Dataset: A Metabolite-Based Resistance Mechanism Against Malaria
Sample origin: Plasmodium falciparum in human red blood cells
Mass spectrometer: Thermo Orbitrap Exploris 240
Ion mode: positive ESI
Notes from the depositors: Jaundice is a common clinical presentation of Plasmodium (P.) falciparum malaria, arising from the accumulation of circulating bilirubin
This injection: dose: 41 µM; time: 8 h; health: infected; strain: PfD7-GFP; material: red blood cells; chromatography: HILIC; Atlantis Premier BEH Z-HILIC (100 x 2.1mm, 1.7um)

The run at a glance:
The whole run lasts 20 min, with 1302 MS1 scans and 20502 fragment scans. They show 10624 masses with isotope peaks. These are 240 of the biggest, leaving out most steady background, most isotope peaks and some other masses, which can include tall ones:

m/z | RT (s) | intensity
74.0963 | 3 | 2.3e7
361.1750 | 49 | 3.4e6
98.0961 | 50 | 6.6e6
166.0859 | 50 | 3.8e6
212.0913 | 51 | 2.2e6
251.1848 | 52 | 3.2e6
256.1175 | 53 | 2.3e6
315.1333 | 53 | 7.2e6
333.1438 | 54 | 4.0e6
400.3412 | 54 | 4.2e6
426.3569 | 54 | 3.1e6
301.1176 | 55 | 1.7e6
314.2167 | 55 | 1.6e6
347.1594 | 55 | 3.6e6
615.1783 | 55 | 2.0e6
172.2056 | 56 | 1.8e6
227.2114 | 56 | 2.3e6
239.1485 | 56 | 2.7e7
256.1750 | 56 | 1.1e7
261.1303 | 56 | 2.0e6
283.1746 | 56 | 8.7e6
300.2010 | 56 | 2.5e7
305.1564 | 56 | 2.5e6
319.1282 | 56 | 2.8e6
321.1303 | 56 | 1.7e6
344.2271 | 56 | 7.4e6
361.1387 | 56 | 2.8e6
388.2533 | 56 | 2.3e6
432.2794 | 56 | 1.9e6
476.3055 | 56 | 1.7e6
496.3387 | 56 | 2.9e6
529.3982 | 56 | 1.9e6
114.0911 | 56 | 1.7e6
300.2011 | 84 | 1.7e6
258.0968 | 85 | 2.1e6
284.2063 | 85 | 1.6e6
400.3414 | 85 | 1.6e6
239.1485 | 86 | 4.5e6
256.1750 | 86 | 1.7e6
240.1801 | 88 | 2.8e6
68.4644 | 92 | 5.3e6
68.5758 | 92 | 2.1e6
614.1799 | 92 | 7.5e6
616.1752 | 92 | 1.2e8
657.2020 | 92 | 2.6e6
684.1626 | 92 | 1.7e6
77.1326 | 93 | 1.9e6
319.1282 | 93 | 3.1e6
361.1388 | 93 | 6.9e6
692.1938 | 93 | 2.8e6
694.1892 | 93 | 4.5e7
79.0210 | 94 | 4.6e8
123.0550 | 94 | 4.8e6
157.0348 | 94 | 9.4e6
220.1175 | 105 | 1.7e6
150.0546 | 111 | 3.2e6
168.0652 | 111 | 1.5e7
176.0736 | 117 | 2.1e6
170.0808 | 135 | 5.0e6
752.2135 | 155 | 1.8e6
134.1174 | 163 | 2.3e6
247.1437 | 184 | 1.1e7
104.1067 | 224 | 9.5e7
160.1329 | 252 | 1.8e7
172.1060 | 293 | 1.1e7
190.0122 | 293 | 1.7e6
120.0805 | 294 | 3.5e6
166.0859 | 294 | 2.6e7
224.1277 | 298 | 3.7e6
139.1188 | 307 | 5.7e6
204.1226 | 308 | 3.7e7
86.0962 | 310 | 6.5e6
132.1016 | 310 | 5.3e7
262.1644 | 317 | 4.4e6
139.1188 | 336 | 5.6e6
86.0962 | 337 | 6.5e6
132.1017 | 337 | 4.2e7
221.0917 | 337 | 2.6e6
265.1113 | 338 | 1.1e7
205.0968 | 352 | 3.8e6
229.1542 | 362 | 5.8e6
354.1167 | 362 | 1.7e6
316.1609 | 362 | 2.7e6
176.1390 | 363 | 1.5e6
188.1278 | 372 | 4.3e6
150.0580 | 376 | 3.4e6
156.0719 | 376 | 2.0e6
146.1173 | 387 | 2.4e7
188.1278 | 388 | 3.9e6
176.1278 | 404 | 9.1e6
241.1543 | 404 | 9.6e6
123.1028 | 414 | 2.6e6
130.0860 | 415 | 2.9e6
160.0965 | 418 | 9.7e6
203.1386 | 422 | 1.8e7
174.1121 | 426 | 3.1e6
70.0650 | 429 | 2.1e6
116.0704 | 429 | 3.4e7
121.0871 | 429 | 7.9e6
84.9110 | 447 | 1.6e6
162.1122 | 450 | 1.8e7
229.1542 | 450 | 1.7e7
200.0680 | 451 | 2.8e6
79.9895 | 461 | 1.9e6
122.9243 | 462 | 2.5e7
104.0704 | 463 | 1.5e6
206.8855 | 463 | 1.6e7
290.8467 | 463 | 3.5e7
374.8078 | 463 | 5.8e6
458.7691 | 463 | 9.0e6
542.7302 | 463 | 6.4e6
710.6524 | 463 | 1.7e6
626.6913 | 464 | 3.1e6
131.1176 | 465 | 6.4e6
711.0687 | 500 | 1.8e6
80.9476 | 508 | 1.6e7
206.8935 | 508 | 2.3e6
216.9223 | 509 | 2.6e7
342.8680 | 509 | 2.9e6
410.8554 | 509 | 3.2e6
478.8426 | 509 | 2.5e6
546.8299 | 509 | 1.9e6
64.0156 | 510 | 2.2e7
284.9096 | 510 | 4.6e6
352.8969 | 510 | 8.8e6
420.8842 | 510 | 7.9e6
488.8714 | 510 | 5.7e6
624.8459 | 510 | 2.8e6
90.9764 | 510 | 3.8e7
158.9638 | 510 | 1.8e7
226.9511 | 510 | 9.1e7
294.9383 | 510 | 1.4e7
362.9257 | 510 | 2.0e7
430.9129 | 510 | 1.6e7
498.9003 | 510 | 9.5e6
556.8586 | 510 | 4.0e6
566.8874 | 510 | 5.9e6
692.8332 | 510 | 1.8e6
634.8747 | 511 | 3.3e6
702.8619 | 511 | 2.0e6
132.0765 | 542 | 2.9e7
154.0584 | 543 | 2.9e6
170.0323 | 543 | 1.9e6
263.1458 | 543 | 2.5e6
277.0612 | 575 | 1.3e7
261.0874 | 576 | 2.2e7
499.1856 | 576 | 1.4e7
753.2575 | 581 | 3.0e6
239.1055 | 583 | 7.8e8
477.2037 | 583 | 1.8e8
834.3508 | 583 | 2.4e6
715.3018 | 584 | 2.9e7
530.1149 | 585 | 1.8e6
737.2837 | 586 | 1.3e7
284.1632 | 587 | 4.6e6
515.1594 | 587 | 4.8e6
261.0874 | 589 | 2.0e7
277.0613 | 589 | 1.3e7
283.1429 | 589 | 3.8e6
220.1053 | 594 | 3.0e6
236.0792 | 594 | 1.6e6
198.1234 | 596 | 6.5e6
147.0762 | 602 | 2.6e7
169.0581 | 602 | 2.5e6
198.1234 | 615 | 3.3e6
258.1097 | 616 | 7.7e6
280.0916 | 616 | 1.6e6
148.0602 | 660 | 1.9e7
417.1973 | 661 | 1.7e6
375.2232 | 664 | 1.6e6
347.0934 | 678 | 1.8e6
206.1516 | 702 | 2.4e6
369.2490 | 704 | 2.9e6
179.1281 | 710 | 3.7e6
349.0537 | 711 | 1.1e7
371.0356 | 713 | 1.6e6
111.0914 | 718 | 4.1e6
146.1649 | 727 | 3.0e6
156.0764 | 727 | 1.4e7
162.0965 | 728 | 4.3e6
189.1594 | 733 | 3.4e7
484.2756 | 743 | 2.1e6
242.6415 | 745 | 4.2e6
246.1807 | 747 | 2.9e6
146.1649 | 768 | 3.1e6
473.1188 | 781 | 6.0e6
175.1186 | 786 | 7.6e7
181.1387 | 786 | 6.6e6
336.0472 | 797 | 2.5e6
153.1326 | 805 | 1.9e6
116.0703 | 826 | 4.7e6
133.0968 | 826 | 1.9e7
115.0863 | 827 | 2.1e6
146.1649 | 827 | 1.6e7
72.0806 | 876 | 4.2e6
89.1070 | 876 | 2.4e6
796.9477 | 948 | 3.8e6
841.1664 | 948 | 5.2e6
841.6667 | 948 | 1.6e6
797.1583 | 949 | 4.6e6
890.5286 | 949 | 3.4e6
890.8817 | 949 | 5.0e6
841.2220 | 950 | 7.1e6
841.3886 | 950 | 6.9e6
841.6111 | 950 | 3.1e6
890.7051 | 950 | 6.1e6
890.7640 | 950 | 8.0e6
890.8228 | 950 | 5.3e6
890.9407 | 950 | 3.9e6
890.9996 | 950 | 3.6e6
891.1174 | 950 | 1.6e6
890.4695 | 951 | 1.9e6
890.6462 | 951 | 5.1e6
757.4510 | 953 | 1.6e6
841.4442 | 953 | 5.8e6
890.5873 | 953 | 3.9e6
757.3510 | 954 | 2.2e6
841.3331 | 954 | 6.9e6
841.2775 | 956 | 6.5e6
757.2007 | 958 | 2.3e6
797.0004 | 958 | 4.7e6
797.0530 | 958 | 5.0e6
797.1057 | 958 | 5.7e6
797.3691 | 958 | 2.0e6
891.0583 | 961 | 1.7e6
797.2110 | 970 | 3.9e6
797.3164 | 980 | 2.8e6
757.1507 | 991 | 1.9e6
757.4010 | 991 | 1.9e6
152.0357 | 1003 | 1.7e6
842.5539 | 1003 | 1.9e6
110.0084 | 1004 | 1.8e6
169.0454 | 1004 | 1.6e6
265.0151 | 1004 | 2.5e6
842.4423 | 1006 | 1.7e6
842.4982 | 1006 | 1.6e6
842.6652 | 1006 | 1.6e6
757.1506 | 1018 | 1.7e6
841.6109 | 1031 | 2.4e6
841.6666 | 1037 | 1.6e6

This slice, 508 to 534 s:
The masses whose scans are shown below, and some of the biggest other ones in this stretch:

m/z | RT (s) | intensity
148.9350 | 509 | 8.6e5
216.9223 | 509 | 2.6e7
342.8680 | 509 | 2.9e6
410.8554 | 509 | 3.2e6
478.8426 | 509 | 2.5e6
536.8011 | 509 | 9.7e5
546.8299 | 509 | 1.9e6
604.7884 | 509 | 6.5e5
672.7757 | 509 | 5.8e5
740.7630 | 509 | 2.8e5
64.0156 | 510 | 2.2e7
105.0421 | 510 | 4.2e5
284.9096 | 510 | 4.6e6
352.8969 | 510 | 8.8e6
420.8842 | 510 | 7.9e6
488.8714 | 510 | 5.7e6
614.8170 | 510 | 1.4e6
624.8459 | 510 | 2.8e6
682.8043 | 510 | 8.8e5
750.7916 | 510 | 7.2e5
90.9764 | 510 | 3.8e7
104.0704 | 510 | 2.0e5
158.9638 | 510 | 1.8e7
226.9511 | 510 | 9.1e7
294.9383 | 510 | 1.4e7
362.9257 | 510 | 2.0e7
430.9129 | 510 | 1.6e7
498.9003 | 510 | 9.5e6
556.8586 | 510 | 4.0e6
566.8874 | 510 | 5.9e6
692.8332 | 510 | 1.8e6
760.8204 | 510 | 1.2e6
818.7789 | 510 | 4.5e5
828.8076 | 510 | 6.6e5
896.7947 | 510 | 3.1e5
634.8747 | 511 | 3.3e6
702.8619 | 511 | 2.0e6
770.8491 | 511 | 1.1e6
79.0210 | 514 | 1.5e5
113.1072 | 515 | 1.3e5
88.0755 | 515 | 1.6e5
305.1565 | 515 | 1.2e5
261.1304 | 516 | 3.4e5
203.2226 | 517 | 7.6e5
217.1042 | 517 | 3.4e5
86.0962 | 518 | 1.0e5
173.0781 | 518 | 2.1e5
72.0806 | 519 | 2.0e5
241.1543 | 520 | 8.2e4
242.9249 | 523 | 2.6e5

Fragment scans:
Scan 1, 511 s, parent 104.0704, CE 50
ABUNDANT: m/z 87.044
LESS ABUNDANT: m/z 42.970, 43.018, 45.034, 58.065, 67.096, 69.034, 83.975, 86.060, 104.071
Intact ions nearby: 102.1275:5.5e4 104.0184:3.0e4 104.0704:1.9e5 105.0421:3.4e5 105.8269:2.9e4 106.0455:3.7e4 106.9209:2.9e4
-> Neutral losses: H3N (ammonia) to 87.044, H2O (water) to 86.060. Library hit: gamma-Aminobutyric acid; C4H9NO2; [M+H]+; NCCCC(=O)O. Compound class: Organic acids and derivatives > Carboxylic acids and derivatives.

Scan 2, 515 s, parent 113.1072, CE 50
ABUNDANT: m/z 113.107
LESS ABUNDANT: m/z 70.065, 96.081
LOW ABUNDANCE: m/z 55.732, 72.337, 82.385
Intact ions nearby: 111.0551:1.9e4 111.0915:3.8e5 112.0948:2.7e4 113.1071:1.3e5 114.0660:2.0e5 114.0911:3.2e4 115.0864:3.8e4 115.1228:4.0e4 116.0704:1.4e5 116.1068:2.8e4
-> Losses from the precursor: NH3 to 96.081. Peaks explained: 96.081 C6H10N+, 70.065 C4H8N+. Ion formula C6H13N2+; adduct and structure open.
Candidates for C6H12N2 [M+H]+, with the chance of each: 2,4,5-trimethyl-2,3-dihydro-1H-imidazole, CC1=C(C)NC(C)N1 (6%); 5,6-dimethyl-1,2,3,6-tetrahydropyrazine, CC1=NCCNC1C (6%); 1,2,3,6,7,8-hexahydro-1,4-diazocine, C1=NCCNCCC1 (6%); 1-[(2R)-pyrrolidin-2-yl]ethanimine, CC(=N)C1CCCN1 (3%); none of these (79%)

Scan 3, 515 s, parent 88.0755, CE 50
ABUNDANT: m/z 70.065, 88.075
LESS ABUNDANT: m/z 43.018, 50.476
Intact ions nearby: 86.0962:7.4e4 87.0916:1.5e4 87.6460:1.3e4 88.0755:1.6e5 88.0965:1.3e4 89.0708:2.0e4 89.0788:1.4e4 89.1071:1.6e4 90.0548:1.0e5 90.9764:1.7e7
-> Losses from the precursor: H2O to 70.065, C2H7N to 43.018. Likely formula C4H9NO ([M+H]+, ion C4H10NO+).
Candidates for C4H9NO [M+H]+, with the chance of each: Dimethylacetamide, CC(=O)N(C)C (24%); 3-aminobutan-2-one, CC(=O)C(C)N (7%); pyrrolidin-3-ol, OC1CCNC1 (4%); 2-(1-Aziridinyl)ethanol, OCCN1CC1 (3%); none of these (62%)

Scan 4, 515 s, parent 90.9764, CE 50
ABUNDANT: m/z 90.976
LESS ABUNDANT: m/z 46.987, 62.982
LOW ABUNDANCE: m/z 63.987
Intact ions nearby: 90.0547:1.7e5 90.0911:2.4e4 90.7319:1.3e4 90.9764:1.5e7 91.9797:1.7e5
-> Likely salt cluster ion. A better scan would help confirm this.

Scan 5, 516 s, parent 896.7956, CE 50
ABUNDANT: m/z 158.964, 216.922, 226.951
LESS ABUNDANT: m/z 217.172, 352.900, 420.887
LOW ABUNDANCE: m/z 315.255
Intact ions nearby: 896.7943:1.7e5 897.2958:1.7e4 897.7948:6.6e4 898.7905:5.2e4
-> Likely salt cluster ion: C12H12O24ClNa14+.

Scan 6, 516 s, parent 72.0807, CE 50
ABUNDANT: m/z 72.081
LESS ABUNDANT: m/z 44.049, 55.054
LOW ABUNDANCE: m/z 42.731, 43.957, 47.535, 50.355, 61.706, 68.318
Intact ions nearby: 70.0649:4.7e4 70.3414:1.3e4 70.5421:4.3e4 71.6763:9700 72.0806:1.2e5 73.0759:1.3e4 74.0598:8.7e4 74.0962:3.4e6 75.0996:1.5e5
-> Losses from the precursor: NH3 to 55.054, C2H4 to 44.049. Assigned product ions: 55.054 C4H7+, 44.049 C2H6N+. Likely formula C4H9N ([M+H]+, ion C4H10N+).
Candidates for C4H9N [M+H]+, with the chance of each: Pyrrolidine, C1CCNC1 (18%); none of these (82%)

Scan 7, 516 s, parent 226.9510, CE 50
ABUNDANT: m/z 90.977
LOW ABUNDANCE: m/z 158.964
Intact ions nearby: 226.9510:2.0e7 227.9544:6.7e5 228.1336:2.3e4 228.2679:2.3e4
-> Likely salt cluster ion.

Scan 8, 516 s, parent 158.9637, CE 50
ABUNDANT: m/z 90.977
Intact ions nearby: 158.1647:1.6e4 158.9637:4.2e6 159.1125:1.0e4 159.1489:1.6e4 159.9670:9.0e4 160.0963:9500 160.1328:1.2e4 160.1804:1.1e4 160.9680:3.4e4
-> Likely salt cluster ion.

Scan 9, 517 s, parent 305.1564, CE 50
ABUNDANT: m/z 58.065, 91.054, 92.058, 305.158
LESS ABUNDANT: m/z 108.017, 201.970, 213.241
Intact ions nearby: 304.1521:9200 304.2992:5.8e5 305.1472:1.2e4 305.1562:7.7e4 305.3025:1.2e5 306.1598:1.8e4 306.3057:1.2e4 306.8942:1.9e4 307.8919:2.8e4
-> Small ions: 91.054 C7H7+, 58.065 C3H8N+. Often a marker: 91.054 (benzyl or tropylium); isomers are possible. Formula: undetermined. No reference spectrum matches. The spectrum may be mixed.

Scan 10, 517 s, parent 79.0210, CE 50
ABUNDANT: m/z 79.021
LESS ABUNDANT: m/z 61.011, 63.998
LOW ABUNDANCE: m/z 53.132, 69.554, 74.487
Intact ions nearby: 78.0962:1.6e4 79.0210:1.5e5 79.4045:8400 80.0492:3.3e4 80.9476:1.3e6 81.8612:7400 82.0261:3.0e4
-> Losses from the precursor: H2O to 61.011. Likely Dimethyl sulfoxide, C[S+](C)[O-] (C2H6OS, [M+H]+).
Candidates for C2H6OS [M+H]+, with the chance of each: Dimethyl sulfoxide, C[S+](C)[O-] (90%); none of these (10%)

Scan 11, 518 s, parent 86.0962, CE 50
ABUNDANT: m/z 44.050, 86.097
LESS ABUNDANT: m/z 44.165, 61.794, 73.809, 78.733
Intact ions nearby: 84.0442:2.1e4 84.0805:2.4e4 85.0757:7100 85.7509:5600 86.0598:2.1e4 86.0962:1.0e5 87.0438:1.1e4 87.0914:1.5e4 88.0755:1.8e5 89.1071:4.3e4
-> Losses from the precursor: C3H6 to 44.050. Ion formula C5H12N+; adduct and structure open. A better scan would help confirm this.

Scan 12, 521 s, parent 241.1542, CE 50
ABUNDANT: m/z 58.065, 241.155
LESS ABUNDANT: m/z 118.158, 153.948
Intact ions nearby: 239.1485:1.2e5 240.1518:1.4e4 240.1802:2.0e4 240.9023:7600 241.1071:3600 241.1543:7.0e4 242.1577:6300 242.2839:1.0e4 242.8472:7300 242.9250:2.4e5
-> Tentative composition C12H21N2O3+.

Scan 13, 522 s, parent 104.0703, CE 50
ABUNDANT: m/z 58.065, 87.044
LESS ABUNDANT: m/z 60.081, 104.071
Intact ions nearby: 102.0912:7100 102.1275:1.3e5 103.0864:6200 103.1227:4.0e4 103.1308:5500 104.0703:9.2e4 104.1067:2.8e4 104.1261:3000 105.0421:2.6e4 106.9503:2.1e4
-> Losses from the precursor: NH3 to 87.044, CO2 to 60.081, CH2O2 to 58.065. Assigned product ions: 87.044 C4H7O2+, 60.081 C3H10N+, 58.065 C3H8N+. Ion formula C4H10NO2+; adduct and structure open.

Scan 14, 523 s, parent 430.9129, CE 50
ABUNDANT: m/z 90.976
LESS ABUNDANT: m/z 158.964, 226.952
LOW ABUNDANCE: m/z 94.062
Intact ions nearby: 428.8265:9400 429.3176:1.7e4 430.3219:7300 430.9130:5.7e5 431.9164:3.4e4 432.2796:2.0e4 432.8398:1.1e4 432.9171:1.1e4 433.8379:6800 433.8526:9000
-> Likely salt cluster ion.

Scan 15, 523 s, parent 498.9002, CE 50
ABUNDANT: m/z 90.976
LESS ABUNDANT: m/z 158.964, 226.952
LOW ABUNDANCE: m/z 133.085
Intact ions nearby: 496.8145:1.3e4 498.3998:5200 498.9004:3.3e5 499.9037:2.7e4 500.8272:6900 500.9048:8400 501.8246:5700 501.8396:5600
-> Likely salt cluster ion.

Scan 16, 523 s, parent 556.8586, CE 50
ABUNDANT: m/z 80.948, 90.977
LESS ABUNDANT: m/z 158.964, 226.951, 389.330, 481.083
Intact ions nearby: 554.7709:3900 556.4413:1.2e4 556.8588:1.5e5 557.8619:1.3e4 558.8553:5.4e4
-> Likely inorganic or metal-containing ion.

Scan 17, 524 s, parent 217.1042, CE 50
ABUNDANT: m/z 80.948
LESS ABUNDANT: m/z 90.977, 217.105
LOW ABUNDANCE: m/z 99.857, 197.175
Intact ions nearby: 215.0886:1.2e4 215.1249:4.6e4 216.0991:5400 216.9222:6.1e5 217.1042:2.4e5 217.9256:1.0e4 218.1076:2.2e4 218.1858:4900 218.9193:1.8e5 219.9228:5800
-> Likely inorganic or metal-containing ion. A better scan would help confirm this. The spectrum may be mixed.

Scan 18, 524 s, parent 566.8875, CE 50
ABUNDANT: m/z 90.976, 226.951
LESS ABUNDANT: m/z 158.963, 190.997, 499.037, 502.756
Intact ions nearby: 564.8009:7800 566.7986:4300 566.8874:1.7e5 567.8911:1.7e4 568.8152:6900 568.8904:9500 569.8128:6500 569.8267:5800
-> Likely salt cluster ion.

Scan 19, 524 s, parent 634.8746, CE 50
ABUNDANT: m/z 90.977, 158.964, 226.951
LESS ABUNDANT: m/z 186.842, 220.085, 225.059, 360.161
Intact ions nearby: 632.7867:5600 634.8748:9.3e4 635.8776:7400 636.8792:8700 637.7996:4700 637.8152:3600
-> Likely salt cluster ion.

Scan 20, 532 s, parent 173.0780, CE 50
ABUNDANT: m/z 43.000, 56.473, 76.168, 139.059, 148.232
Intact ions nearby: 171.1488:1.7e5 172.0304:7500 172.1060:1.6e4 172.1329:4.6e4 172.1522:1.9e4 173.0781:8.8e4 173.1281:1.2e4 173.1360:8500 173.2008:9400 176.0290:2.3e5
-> Ion formula C6H14NaO4+; adduct and structure open. Another ion of the same compound would help confirm this. Much of the strong signal is not assigned to this ion.

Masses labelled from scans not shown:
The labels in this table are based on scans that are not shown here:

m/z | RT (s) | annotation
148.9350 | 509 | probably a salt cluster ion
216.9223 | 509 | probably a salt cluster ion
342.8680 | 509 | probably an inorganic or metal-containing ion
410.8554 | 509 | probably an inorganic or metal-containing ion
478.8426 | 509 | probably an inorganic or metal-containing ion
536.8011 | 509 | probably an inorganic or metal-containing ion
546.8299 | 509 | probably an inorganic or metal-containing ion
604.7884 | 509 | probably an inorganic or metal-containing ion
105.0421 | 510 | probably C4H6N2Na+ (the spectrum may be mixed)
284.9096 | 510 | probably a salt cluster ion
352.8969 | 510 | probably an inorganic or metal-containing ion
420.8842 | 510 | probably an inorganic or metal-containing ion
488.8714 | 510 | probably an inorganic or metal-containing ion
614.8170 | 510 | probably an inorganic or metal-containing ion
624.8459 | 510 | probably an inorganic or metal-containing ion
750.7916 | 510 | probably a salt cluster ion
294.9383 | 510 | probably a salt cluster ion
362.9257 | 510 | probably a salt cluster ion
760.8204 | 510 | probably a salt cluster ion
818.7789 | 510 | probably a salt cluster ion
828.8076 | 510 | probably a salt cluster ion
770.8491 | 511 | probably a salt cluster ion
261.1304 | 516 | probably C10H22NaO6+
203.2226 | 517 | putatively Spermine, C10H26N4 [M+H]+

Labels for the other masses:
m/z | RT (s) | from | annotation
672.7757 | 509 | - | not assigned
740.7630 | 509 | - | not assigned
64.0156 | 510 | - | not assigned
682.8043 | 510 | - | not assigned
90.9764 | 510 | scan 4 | probably a salt cluster ion
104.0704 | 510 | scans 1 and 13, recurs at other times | putatively gamma-Aminobutyric acid, C4H9NO2 [M+H]+ (perhaps background, or a peak's tail)
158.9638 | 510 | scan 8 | probably a salt cluster ion
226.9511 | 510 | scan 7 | probably a salt cluster ion
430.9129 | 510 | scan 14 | probably a salt cluster ion
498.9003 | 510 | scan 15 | probably a salt cluster ion
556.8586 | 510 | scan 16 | probably an inorganic or metal-containing ion
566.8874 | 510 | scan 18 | probably a salt cluster ion
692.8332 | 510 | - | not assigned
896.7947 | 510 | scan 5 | probably a salt cluster ion
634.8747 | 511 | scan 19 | probably a salt cluster ion
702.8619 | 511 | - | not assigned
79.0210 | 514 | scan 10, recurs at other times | likely Dimethyl sulfoxide, C2H6OS [M+H]+, usually a lab contaminant (perhaps background, or a peak's tail)
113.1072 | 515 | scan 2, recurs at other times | C6H13N2+ (perhaps background, or a peak's tail)
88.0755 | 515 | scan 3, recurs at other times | probably C4H9NO [M+H]+ (perhaps background, or a peak's tail)
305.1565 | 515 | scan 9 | not assigned
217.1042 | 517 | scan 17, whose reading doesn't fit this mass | not assigned
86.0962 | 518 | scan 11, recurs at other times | probably C5H12N+ (perhaps background, or a peak's tail)
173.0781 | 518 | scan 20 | probably C6H14NaO4+ (the spectrum may be mixed)
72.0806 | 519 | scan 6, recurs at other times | probably C4H9N [M+H]+ (perhaps background, or a peak's tail)
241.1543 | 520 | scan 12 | tentatively C12H21N2O3+
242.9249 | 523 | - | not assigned